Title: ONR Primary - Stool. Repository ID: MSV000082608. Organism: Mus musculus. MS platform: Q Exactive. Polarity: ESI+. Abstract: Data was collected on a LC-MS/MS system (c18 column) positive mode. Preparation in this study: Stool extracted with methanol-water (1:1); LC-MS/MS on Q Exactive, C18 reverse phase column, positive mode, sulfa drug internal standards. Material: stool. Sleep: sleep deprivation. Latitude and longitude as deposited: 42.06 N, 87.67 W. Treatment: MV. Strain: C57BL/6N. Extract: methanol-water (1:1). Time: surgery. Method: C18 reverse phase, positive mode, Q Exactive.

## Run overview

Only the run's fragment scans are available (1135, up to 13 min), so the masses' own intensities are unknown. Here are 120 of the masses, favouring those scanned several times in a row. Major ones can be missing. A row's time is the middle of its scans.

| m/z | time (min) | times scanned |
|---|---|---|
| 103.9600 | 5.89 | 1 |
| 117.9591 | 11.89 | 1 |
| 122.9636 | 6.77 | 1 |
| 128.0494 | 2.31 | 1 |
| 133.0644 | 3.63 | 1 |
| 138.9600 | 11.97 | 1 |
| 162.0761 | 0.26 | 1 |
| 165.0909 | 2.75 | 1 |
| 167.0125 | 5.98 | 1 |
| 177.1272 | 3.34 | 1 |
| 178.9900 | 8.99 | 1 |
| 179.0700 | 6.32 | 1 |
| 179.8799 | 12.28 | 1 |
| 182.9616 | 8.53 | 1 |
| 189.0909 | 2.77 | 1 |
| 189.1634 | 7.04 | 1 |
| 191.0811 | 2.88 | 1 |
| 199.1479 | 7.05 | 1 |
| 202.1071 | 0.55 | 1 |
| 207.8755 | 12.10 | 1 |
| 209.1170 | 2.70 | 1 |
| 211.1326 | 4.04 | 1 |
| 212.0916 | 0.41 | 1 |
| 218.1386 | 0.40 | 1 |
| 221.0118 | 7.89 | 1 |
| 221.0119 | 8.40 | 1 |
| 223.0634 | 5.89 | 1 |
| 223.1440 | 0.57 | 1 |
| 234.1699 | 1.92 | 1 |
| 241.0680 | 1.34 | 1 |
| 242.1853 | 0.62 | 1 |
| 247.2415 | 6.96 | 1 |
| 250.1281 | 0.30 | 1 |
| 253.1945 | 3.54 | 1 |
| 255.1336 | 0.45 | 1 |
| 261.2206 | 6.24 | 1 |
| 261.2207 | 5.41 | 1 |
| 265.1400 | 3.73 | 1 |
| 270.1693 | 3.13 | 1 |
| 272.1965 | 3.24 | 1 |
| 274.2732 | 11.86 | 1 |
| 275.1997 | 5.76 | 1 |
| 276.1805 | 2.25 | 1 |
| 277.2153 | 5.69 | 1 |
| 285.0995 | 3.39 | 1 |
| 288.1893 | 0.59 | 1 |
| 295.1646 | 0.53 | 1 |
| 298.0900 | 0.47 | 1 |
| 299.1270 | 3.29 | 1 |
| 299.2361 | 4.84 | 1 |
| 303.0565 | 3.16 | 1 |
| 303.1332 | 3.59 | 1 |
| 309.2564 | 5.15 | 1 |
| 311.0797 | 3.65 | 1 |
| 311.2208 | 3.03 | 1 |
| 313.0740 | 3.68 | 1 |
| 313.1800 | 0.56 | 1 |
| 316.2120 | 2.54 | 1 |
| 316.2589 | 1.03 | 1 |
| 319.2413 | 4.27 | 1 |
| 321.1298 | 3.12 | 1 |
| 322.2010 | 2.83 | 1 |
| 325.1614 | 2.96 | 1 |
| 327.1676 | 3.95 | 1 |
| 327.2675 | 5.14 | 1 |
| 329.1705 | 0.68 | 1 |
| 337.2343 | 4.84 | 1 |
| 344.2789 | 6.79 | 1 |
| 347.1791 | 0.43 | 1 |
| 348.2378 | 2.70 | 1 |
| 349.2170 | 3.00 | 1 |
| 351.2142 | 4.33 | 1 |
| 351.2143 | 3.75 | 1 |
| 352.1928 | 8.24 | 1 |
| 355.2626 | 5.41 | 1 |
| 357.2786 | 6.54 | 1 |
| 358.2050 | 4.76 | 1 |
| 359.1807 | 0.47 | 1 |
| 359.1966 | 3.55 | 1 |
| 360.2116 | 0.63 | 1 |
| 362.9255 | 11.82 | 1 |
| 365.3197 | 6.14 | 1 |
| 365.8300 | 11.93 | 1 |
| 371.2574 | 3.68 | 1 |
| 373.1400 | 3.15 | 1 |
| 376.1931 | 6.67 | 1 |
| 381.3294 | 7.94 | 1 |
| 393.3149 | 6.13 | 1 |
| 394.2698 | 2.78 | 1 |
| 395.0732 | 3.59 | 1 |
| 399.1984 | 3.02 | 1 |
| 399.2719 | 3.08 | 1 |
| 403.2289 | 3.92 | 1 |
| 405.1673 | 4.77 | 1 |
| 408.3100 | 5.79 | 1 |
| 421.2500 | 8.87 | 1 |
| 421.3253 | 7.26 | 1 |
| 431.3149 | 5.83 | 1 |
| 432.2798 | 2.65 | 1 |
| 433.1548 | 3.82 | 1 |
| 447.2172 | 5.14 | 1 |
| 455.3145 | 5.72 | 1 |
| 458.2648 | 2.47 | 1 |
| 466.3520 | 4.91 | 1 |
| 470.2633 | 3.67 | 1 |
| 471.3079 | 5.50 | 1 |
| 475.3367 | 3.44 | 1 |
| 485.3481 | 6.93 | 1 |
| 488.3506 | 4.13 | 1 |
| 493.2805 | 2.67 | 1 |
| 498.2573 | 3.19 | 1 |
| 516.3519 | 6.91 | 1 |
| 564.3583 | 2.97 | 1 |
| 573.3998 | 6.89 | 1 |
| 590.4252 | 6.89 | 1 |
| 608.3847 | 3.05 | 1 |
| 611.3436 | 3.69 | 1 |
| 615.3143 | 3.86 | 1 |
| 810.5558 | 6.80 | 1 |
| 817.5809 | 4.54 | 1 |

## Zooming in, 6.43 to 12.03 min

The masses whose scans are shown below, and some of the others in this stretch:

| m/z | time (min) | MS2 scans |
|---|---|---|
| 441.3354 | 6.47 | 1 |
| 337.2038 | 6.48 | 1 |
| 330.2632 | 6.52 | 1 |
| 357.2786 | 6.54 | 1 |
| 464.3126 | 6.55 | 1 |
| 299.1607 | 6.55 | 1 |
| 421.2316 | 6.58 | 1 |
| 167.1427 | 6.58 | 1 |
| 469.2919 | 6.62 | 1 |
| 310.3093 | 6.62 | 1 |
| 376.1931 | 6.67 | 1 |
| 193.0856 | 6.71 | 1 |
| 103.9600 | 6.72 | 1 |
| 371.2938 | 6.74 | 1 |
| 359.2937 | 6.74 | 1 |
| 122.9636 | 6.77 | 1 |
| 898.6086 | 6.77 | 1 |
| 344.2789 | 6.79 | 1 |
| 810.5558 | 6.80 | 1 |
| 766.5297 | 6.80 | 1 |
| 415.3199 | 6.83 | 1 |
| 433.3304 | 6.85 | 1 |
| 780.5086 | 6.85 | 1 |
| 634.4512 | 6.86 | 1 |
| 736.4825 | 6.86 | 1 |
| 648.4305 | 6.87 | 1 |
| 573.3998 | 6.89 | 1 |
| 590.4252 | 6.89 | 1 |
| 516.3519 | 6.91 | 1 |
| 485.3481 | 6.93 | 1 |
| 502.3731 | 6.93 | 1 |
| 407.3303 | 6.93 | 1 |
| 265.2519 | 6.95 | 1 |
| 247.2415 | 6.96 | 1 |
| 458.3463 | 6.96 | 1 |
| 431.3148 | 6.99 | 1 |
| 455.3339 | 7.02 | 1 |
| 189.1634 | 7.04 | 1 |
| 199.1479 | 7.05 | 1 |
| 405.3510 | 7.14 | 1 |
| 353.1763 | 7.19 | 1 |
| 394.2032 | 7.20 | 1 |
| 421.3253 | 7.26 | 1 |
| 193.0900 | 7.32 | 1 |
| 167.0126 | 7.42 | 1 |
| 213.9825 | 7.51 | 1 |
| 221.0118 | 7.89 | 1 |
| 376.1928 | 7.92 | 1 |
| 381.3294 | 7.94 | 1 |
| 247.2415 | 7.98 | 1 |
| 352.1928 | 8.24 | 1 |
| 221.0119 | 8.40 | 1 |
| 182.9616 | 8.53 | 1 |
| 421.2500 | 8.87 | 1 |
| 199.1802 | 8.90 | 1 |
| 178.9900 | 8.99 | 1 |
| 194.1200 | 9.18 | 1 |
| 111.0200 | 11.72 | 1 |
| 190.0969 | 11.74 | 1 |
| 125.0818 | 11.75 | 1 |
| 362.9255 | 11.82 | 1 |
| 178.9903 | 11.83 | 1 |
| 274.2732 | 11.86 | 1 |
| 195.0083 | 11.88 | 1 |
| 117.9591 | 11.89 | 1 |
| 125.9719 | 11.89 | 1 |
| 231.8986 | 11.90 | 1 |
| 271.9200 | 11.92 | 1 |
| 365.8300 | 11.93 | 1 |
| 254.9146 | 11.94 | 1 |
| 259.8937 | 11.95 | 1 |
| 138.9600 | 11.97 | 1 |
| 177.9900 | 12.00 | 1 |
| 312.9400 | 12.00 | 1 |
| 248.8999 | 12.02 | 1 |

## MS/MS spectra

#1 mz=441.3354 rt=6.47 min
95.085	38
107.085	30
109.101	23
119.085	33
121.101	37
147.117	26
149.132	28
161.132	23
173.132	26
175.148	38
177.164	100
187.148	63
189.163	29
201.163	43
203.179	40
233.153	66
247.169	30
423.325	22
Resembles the [M+H-2H2O]+ spectrum of Obeticholic acid (CCC1C(O)C2C3CCC(C(C)CCC(=O)O)C3(C)CCC2C2(C)CCC(O)CC12, m/z 385.3101); the precursor differs by +C3H4O. Ion formula C29H45O3+. The link is tentative.
Fragment ions: 95.085 = C7H11+ | 107.085 = C8H11+ | 109.101 = C8H13+ | 119.085 = C9H11+ | 121.101 = C9H13+ | 147.117 = C11H15+ | 149.132 = C11H17+ | 161.132 = C12H17+ | 173.132 = C13H17+ | 175.148 = C13H19+ | 177.164 = C13H21+ | 187.148 = C14H19+ | 189.163 = C14H21+ | 201.163 = C15H21+ | 203.179 = C15H23+ | 233.153 = C15H21O2+ | 247.169 = C16H23O2+

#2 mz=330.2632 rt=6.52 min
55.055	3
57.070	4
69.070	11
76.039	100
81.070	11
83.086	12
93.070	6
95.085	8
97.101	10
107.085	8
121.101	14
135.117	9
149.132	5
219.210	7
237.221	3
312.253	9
[M+H]+, C18H35NO4, CCCCCCCCCCCCCC(O)CC(=O)NCC(=O)O, 3-hydroxyhexadecanoyl glycine [level 2] Chain isomers are possible. Belongs to Organic acids and derivatives / Carboxylic acids and derivatives.
Fragment ions: 55.055 = C4H7+ | 57.070 = C4H9+ | 69.070 = C5H9+ | 76.039 = C2H6NO2+ | 81.070 = C6H9+ | 83.086 = C6H11+ | 93.070 = C7H9+ | 95.085 = C7H11+ | 97.101 = C7H13+ | 107.085 = C8H11+ | 121.101 = C9H13+ | 135.117 = C10H15+ | 149.132 = C11H17+ | 219.210 = C16H27+ | 237.221 = C16H29O+ loss of C2H7NO3 | 312.253 = C18H34NO3+ loss of H2O

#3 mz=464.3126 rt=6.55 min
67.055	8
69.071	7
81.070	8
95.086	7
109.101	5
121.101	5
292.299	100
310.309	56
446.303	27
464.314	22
[M+H]+ of LPE O-18:2, C23H46NO6P. Estimated probability 0.95.
Fragment ions: 67.055 = C5H7+ | 69.071 = C5H9+ | 81.070 = C6H9+ | 95.086 = C7H11+ | 109.101 = C8H13+ | 121.101 = C9H13+ | 292.299 = C20H38N+ | 310.309 = C20H40NO+ | 446.303 = C23H45NO5P+ loss of H2O | 464.314 = precursor

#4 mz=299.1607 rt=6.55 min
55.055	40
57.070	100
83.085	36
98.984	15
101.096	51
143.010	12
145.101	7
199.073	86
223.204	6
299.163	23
[M+H]+, C12H27O6P, CCCCOCCOP(=O)(O)OCCOCCCC, Bis(2-butoxyethyl) hydrogen phosphate [level 2].
Fragment ions: 55.055 = C4H7+ | 57.070 = C4H9+ (*CCCC) | 83.085 = C6H11+ | 98.984 = H4O4P+ | 101.096 = C6H13O+ (*CCOCCCC) | 143.010 = C2H8O5P+ | 199.073 = C6H16O5P+ (*OP(=O)(O)OCCOCCCC) | 299.163 = precursor

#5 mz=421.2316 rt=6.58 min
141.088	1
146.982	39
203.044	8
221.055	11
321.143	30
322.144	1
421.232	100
C18H39NaO7P+; most likely C18H39O7P as [M+Na]+. No structure assigned. Estimated probability 1.00.
Fragment ions: 146.982 = C2H5NaO4P+ | 203.044 = C6H13NaO4P+ | 221.055 = C6H15NaO5P+ | 321.143 = C12H27NaO6P+ | 421.232 = precursor
Candidates for C18H39O7P [M+Na]+, with the chance of each: Tri(butoxyethyl)phosphate, CCCCOCCOP(=O)(OCCOCCCC)OCCOCCCC: 17% | something else: 83%

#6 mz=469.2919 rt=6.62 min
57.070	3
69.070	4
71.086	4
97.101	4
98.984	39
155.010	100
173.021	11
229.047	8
[M+H]+ of LPG O-16:1, C22H45O8P. Estimated probability 0.92.
Fragment ions: 98.984 = H4O4P+ | 155.010 = C3H8O5P+ | 173.021 = C3H10O6P+ | 229.047 = C6H14O7P+

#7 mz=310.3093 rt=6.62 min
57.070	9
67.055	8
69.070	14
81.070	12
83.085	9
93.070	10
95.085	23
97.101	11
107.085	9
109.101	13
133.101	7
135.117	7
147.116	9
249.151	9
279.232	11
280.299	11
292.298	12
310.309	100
Best ion formula, uncertain: C20H40NO+. Estimated probability 0.84.
Fragment ions: 57.070 = C4H9+ | 67.055 = C5H7+ | 69.070 = C5H9+ | 81.070 = C6H9+ | 83.085 = C6H11+ | 93.070 = C7H9+ | 95.085 = C7H11+ | 97.101 = C7H13+ | 107.085 = C8H11+ | 109.101 = C8H13+ | 133.101 = C10H13+ | 135.117 = C10H15+ | 147.116 = C11H15+ | 280.299 = C19H38N+ loss of CH2O | 292.298 = C20H38N+ loss of H2O | 310.309 = precursor

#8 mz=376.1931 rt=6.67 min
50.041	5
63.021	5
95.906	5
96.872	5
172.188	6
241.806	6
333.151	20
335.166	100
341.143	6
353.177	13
Formula candidates: C21H30NO3S+, score 0.53. Top candidate: [M+H]+ of C21H29NO3S. Assuming C21H30NO3S+: peaks explained: 335.166 C19H27O3S+, 333.151 C19H25O3S+.

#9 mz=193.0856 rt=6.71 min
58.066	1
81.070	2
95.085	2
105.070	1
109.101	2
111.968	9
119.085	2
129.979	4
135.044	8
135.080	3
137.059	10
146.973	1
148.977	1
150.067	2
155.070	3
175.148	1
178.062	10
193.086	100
Composition C11H13O3+; not identified further. Estimated probability 0.99.
Fragment ions: 81.070 = C6H9+ | 95.085 = C7H11+ loss of C4H2O3 | 105.070 = C8H9+ loss of C3H4O3 | 109.101 = C8H13+ loss of C3O3 | 119.085 = C9H11+ loss of C2H2O3 | 135.044 = C8H7O2+ loss of C3H6O | 135.080 = C9H11O+ loss of C2H2O2 | 137.059 = C8H9O2+ loss of C3H4O | 150.067 = C9H10O2+• | 155.070 = C8H11O3+ loss of C3H2 | 178.062 = C10H10O3+• | 193.086 = precursor

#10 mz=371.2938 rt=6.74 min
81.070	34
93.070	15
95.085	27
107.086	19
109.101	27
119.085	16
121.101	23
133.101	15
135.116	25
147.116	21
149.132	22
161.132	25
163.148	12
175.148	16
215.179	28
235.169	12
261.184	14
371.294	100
Composition C25H39O2+; not identified further. Estimated probability 1.00. Class: Steroids and steroid derivatives.
Fragment ions: 81.070 = C6H9+ | 93.070 = C7H9+ | 95.085 = C7H11+ | 107.086 = C8H11+ | 109.101 = C8H13+ | 119.085 = C9H11+ | 121.101 = C9H13+ | 133.101 = C10H13+ | 135.116 = C10H15+ | 147.116 = C11H15+ | 149.132 = C11H17+ | 161.132 = C12H17+ | 163.148 = C12H19+ | 175.148 = C13H19+ | 215.179 = C16H23+ | 235.169 = C15H23O2+ | 261.184 = C17H25O2+ | 371.294 = precursor

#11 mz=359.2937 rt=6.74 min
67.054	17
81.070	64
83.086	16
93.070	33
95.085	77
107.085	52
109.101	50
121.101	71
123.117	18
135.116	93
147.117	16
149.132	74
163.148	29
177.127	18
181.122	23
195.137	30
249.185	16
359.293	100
Level 2: Lithocholic acid | C24H40O3 | [M+H-H2O]+ | CC(CCC(=O)O)C1CCC2C3CCC4CC(O)CCC4(C)C3CCC12C. Compound class: Lipids and lipid-like molecules / Steroids and steroid derivatives.
Fragment ions: 67.054 = C5H7+ | 81.070 = C6H9+ | 83.086 = C6H11+ | 93.070 = C7H9+ | 95.085 = C7H11+ | 107.085 = C8H11+ | 109.101 = C8H13+ | 121.101 = C9H13+ | 123.117 = C9H15+ | 135.116 = C10H15+ | 147.117 = C11H15+ | 149.132 = C11H17+ | 163.148 = C12H19+ | 177.127 = C12H17O+ | 181.122 = C11H17O2+ | 195.137 = C12H19O2+ | 249.185 = C16H25O2+ | 359.293 = precursor

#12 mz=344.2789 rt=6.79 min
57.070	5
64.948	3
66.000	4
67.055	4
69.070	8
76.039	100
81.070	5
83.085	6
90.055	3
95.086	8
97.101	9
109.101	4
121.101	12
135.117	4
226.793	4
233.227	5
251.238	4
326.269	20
Composition C19H38NO4+; not identified further. Estimated probability 1.00. Class: Carboxylic acids and derivatives.
Fragment ions: 57.070 = C4H9+ | 67.055 = C5H7+ | 69.070 = C5H9+ | 76.039 = C2H6NO2+ | 81.070 = C6H9+ | 83.085 = C6H11+ | 95.086 = C7H11+ | 97.101 = C7H13+ | 109.101 = C8H13+ | 121.101 = C9H13+ | 135.117 = C10H15+ | 233.227 = C17H29+ | 326.269 = C19H36NO3+ loss of H2O

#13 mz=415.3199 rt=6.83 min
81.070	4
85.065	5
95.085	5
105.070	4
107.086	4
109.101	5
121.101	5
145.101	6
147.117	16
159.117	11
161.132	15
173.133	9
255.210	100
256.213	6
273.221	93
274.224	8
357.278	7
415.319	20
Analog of Tigogenin (CC1CCC2(OC1)OC1CC3C4CCC5CC(O)CCC5(C)C4CCC3(C)C1C2C); mass difference -2.0157, -H2. That gives C27H42O3 ([M+H]+). Suggests two fewer hydrogens (one more ring or double bond). The formula is firmer than the structure.
Fragment ions: 81.070 = C6H9+ | 95.085 = C7H11+ | 105.070 = C8H9+ | 107.086 = C8H11+ | 109.101 = C8H13+ | 121.101 = C9H13+ | 145.101 = C11H13+ | 147.117 = C11H15+ | 159.117 = C12H15+ | 161.132 = C12H17+ | 173.133 = C13H17+ | 255.210 = C19H27+ | 273.221 = C19H29O+ | 415.319 = precursor

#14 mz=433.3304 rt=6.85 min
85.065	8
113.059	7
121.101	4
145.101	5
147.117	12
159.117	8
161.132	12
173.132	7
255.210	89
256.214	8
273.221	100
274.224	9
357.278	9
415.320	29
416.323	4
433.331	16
[M+H]+ of C27H44O4; a weak lead is Barbourgenin, CC1C2C(CC3C4CCC5CC(O)CCC5(C)C4CCC32C)OC12CCC(CO)CO2 or something close to it. Estimated probability 0.50.
Fragment ions: 85.065 = C5H9O+ | 113.059 = C6H9O2+ | 145.101 = C11H13+ | 147.117 = C11H15+ | 159.117 = C12H15+ | 161.132 = C12H17+ | 173.132 = C13H17+ | 255.210 = C19H27+ | 273.221 = C19H29O+ | 357.278 = C24H37O2+ loss of C3H8O2 | 415.320 = C27H43O3+ loss of H2O | 433.331 = precursor

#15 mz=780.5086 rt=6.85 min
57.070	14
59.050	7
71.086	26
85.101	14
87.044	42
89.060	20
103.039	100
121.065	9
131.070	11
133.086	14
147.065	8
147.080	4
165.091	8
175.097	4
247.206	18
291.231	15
C39H74NO14+; most likely C39H70O14 as [M+NH4]+. No structure assigned. Estimated probability 0.99. Class: Phenol ethers.
Fragment ions: 57.070 = C4H9+ | 59.050 = C3H7O+ | 71.086 = C5H11+ | 85.101 = C6H13+ | 87.044 = C4H7O2+ | 89.060 = C4H9O2+ | 103.039 = C4H7O3+ | 121.065 = C8H9O+ | 131.070 = C6H11O3+ | 133.086 = C6H13O3+ | 147.065 = C6H11O4+ | 147.080 = C10H11O+ | 165.091 = C10H13O2+ | 175.097 = C8H15O4+ | 247.206 = C17H27O+ | 291.231 = C19H31O2+
Candidates for C39H70O14 [M+NH4]+, with the chance of each: CCCCCCCCCc1ccc(OCCOCCOCCOCCOCCOCCOCCOCCOCCOCCOCCOCC(=O)O)cc1: 43% | CCC(C)CCC(CC)c1ccc(OCCOCCOCCOCCOCCOCCOCCOCCOCCOCCOCCOCC(=O)O)cc1: 6% | something else: 51%

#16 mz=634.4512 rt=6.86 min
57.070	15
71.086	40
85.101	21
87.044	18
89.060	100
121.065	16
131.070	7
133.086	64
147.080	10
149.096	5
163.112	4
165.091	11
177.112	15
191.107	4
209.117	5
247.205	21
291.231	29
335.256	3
[M+NH4]+, C33H60O10, CCCCCCCCCc1ccc(OCCOCCOCCOCCOCCOCCOCCOCCOCCO)cc1, Nonoxynol-9 [level 2].
Fragment ions: 57.070 = C4H9+ (*CCCC) | 71.086 = C5H11+ (*CCCCC) | 85.101 = C6H13+ (*CCCCCC) | 87.044 = C4H7O2+ | 89.060 = C4H9O2+ (*CCOCCO) | 121.065 = C8H9O+ | 131.070 = C6H11O3+ | 133.086 = C6H13O3+ (*CCOCCOCCO) | 147.080 = C10H11O+ | 149.096 = C10H13O+ | 163.112 = C11H15O+ | 165.091 = C10H13O2+ | 177.112 = C8H17O4+ (*CCOCCOCCOCCO) | 191.107 = C12H15O2+ | 209.117 = C12H17O3+ | 247.205 = C17H27O+ (*CCOc1ccc(CCCCCCCCC)cc1) | 291.231 = C19H31O2+ (*CCOCCOc1ccc(CCCCCCCCC)cc1) | 335.256 = C21H35O3+ (*CCOCCOCCOc1ccc(CCCCCCCCC)cc1)

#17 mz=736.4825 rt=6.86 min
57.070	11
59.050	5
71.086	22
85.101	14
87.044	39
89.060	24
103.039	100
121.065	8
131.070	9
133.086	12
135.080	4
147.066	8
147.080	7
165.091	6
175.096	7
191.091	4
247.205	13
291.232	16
C37H70NO13+; most likely C37H66O13 as [M+NH4]+. No structure assigned. Estimated probability 1.00. Class: Phenol ethers.
Fragment ions: 57.070 = C4H9+ | 59.050 = C3H7O+ | 71.086 = C5H11+ | 85.101 = C6H13+ | 87.044 = C4H7O2+ | 89.060 = C4H9O2+ | 103.039 = C4H7O3+ | 121.065 = C8H9O+ | 131.070 = C6H11O3+ | 133.086 = C6H13O3+ | 147.066 = C6H11O4+ | 147.080 = C10H11O+ | 165.091 = C10H13O2+ | 175.096 = C8H15O4+ | 247.205 = C17H27O+ | 291.232 = C19H31O2+
Candidates for C37H66O13 [M+NH4]+, with the chance of each: CCCCCCCCCc1ccc(OCCOCCOCCOCCOCCOCCOCCOCCOCCOCCOCC(=O)O)cc1: 45% | CCC(C)CCC(CC)c1ccc(OCCOCCOCCOCCOCCOCCOCCOCCOCCOCCOCC(=O)O)cc1: 7% | something else: 48%

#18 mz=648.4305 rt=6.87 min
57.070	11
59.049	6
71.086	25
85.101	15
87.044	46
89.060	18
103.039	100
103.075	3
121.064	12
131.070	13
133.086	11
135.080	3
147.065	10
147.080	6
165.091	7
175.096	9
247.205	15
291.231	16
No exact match. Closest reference: Nonoxynol-9, CCCCCCCCCc1ccc(OCCOCCOCCOCCOCCOCCOCCOCCOCCO)cc1 ([M+NH4]+ 634.4525), shifted by +13.9793 (+O -H2). So [M+NH4]+ of C33H58O11. Probably CH2 oxidized to a carbonyl; the site is not known. The formula is firmer than the structure.
Fragment ions: 57.070 = C4H9+ | 71.086 = C5H11+ | 85.101 = C6H13+ | 87.044 = C4H7O2+ | 89.060 = C4H9O2+ | 103.039 = C4H7O3+ | 121.064 = C8H9O+ | 131.070 = C6H11O3+ | 133.086 = C6H13O3+ | 135.080 = C9H11O+ | 147.065 = C6H11O4+ | 147.080 = C10H11O+ | 165.091 = C10H13O2+ | 175.096 = C8H15O4+ | 247.205 = C17H27O+ | 291.231 = C19H31O2+

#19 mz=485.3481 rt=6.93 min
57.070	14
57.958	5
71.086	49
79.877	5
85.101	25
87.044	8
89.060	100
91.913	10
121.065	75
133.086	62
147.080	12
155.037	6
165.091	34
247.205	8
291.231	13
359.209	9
[M+H]+ of C27H48O7; a weak lead is CCCCCCCCCc1ccc(OCCOCCOCCOCCOCCOCCO)cc1 or something close to it. Estimated probability 0.53. Class: Phenol ethers.
Fragment ions: 57.070 = C4H9+ | 71.086 = C5H11+ | 85.101 = C6H13+ | 87.044 = C4H7O2+ | 121.065 = C8H9O+ | 147.080 = C10H11O+ | 165.091 = C10H13O2+ | 247.205 = C17H27O+ | 291.231 = C19H31O2+
Candidates for C27H48O7 [M+H]+, with the chance of each: CCCCCCCCCc1ccc(OCCOCCOCCOCCOCCOCCO)cc1: 32% | CCCCCCC(C)(C)c1ccc(OCCOCCOCCOCCOCCOCCO)cc1: 12% | CCC(C)CCC(CC)c1ccc(OCCOCCOCCOCCOCCOCCO)cc1: 4% | something else: 52%

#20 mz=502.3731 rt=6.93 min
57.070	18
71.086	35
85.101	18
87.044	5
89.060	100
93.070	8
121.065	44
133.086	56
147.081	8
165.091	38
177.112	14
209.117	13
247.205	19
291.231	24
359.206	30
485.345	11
Elutes with scan 19, and together they fit one molecule, C27H48O7, as [M+H]+ there and [M+NH4]+ here. That would make the ion C27H52NO7+.
Fragment ions: 57.070 = C4H9+ | 71.086 = C5H11+ | 85.101 = C6H13+ | 87.044 = C4H7O2+ | 93.070 = C7H9+ | 121.065 = C8H9O+ | 147.081 = C10H11O+ | 165.091 = C10H13O2+ | 209.117 = C12H17O3+ | 247.205 = C17H27O+ | 359.206 = C18H31O7+ | 485.345 = C27H49O7+ loss of NH3

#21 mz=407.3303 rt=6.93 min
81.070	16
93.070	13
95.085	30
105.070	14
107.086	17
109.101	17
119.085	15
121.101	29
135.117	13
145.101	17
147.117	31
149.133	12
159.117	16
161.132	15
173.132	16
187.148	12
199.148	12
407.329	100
Composition C29H43O+; not identified further. Estimated probability 0.94.
Fragment ions: 81.070 = C6H9+ | 93.070 = C7H9+ | 95.085 = C7H11+ | 105.070 = C8H9+ | 107.086 = C8H11+ | 109.101 = C8H13+ | 119.085 = C9H11+ | 121.101 = C9H13+ | 135.117 = C10H15+ | 145.101 = C11H13+ | 147.117 = C11H15+ | 149.133 = C11H17+ | 159.117 = C12H15+ | 161.132 = C12H17+ | 173.132 = C13H17+ | 187.148 = C14H19+ | 199.148 = C15H19+ | 407.329 = precursor

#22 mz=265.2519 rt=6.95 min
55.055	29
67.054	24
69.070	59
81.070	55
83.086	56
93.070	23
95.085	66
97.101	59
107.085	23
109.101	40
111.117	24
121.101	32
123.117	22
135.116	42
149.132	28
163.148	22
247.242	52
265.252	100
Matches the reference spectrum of FA 18:1: C18H34O2, ion [M+H-H2O]+. Belongs to fatty acid.
Fragment ions: 55.055 = C4H7+ | 67.054 = C5H7+ | 69.070 = C5H9+ | 81.070 = C6H9+ | 83.086 = C6H11+ | 93.070 = C7H9+ | 95.085 = C7H11+ | 97.101 = C7H13+ | 107.085 = C8H11+ | 109.101 = C8H13+ | 111.117 = C8H15+ | 121.101 = C9H13+ | 123.117 = C9H15+ | 135.116 = C10H15+ | 149.132 = C11H17+ | 163.148 = C12H19+ | 247.242 = C18H31+ loss of H2O | 265.252 = precursor

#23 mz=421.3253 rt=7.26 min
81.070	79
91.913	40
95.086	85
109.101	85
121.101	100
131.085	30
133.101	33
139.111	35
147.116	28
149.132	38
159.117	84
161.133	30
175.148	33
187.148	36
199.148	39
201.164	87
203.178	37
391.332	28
Formula candidates: C21H45N2O6+, score 0.14. Small ions: 161.133 C12H17+, 159.117 C12H15+, 149.132 C11H17+, 147.116 C11H15+, 139.111 C9H15O+, 133.101 C10H13+, 131.085 C10H11+, 121.101 C9H13+, 109.101 C8H13+, 95.086 C7H11+, 81.070 C6H9+.

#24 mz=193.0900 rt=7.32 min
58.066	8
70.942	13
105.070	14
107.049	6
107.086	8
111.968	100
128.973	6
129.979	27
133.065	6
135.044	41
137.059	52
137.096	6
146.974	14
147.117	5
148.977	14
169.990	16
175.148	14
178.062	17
Unknown.

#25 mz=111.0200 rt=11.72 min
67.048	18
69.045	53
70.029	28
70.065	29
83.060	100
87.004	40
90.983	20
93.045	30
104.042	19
No confident match or formula.

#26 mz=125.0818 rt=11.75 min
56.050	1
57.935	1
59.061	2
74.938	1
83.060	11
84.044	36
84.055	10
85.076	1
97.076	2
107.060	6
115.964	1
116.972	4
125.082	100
Best ion formula, uncertain: C5H9N4+.

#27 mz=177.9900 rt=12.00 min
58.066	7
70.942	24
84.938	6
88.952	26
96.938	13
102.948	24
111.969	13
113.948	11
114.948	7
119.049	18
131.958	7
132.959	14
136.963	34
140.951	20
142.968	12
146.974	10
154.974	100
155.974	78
Reads as inorganic or metal-containing ion. Estimated probability 0.80.

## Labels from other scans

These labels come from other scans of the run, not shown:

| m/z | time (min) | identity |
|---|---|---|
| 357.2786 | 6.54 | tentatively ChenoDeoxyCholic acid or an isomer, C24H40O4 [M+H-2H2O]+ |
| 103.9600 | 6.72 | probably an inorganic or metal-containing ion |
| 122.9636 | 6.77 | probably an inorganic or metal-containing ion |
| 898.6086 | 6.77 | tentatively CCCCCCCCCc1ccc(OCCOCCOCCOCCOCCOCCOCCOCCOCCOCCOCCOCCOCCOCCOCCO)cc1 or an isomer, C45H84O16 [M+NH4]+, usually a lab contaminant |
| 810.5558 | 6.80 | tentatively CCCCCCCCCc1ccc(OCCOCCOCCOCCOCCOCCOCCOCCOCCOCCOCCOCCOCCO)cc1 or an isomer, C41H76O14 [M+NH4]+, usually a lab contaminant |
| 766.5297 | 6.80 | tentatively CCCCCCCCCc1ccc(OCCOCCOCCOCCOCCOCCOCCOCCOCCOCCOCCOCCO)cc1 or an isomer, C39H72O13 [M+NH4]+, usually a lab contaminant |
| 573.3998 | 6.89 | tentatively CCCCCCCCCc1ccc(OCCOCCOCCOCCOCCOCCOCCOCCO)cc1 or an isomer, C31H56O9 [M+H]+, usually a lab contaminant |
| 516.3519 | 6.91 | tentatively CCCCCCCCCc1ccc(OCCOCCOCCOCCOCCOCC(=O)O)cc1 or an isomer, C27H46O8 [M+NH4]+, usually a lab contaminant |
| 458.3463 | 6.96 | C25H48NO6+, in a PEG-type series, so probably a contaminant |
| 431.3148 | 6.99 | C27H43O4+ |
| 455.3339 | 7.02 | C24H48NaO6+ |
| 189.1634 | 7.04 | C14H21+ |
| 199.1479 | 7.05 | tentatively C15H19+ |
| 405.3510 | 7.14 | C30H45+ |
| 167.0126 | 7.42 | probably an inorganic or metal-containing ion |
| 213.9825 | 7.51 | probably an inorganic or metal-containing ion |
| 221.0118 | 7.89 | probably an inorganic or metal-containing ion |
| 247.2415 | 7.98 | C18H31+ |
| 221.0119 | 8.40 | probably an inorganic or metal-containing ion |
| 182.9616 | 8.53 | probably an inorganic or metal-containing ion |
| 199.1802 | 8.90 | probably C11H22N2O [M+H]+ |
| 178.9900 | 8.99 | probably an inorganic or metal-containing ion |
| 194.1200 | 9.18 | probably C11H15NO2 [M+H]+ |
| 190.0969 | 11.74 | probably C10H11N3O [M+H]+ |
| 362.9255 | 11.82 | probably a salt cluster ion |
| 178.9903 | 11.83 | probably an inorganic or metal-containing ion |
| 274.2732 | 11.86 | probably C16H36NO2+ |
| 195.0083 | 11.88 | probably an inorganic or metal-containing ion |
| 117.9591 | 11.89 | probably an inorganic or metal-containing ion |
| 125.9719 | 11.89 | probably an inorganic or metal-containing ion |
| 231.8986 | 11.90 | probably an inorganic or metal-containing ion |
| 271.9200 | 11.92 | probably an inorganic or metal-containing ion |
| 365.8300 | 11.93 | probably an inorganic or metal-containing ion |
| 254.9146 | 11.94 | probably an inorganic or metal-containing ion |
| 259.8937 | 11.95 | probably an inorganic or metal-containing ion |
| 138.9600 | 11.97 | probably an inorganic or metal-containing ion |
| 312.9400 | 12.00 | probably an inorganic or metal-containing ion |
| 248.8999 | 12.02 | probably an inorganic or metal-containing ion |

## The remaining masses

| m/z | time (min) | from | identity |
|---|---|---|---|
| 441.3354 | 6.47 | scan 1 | C29H45O3+ |
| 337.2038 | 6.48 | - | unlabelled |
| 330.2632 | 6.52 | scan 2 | putatively 3-hydroxyhexadecanoyl glycine or an isomer, C18H35NO4 [M+H]+ |
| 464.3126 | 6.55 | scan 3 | LPE O-18:2, C23H46NO6P [M+H]+ |
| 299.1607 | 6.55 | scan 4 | putatively Bis(2-butoxyethyl) hydrogen phosphate, C12H27O6P [M+H]+, usually a lab contaminant |
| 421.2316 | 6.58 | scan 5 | probably C18H39O7P [M+Na]+ |
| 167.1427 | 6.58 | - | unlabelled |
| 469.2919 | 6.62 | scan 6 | LPG O-16:1, C22H45O8P [M+H]+ |
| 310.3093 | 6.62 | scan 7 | tentatively C20H40NO+ |
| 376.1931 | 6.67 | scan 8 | unlabelled |
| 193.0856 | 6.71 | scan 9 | C11H13O3+ |
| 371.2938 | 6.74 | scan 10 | C25H39O2+ |
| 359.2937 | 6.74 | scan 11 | putatively Lithocholic acid, C24H40O3 [M+H-H2O]+ |
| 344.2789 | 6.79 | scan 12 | C19H38NO4+ |
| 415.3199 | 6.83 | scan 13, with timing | probably [M+H-H2O]+ of the molecule that gives 433.3304 (tentatively Barbourgenin or an isomer) |
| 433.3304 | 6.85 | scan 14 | tentatively Barbourgenin or an isomer, C27H44O4 [M+H]+ |
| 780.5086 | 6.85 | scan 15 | probably C39H70O14 [M+NH4]+, in a PEG-type series, so probably a contaminant |
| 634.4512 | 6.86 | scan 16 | putatively Nonoxynol-9, C33H60O10 [M+NH4]+, usually a lab contaminant |
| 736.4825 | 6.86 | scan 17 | probably C37H66O13 [M+NH4]+, in a PEG-type series, so probably a contaminant |
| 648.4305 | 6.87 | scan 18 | probably C33H58O11 [M+NH4]+, in a PEG-type series, so probably a contaminant |
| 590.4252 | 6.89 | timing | probably [M+NH4]+ of the molecule that gives 573.3998 (tentatively CCCCCCCCCc1ccc(OCCOCCOCCOCCOCCOCCOCCOCCO)cc1 or an isomer), usually a lab contaminant |
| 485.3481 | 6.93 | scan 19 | tentatively CCCCCCCCCc1ccc(OCCOCCOCCOCCOCCOCCO)cc1 or an isomer, C27H48O7 [M+H]+, usually a lab contaminant |
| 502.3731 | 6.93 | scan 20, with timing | probably [M+NH4]+ of the molecule that gives 485.3481 (tentatively CCCCCCCCCc1ccc(OCCOCCOCCOCCOCCOCCO)cc1 or an isomer), usually a lab contaminant |
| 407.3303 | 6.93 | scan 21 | C29H43O+ |
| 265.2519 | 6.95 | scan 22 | putatively FA 18:1, C18H34O2 [M+H-H2O]+ |
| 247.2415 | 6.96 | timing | probably [M+H-2H2O]+ of the molecule that gives 265.2519 (putatively FA 18:1) |
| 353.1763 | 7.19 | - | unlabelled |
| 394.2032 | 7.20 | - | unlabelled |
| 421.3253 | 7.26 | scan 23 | unlabelled |
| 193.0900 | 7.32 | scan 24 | unlabelled |
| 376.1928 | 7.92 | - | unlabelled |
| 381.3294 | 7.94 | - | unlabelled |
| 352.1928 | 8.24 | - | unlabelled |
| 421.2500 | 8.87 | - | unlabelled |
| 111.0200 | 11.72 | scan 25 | unlabelled |
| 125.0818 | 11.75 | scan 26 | tentatively C5H9N4+ |
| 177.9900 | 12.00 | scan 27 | probably an inorganic or metal-containing ion |

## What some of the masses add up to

- At 6.85 min, 2 masses probably come from one molecule, tentatively Barbourgenin or an isomer (C27H44O4): 433.3304 [M+H]+ and 415.3199 [M+H-H2O]+.
- At 6.89 min, 2 masses probably come from one molecule, tentatively CCCCCCCCCc1ccc(OCCOCCOCCOCCOCCOCCOCCOCCO)cc1 or an isomer (C31H56O9), usually a lab contaminant: 573.3998 [M+H]+ and 590.4252 [M+NH4]+.
- At 6.93 min, 2 masses probably come from one molecule, tentatively CCCCCCCCCc1ccc(OCCOCCOCCOCCOCCOCCO)cc1 or an isomer (C27H48O7), usually a lab contaminant: 485.3481 [M+H]+ and 502.3731 [M+NH4]+.
- At 6.95 min, 2 masses probably come from one molecule, putatively FA 18:1 (C18H34O2): 265.2519 [M+H-H2O]+ and 247.2415 [M+H-2H2O]+.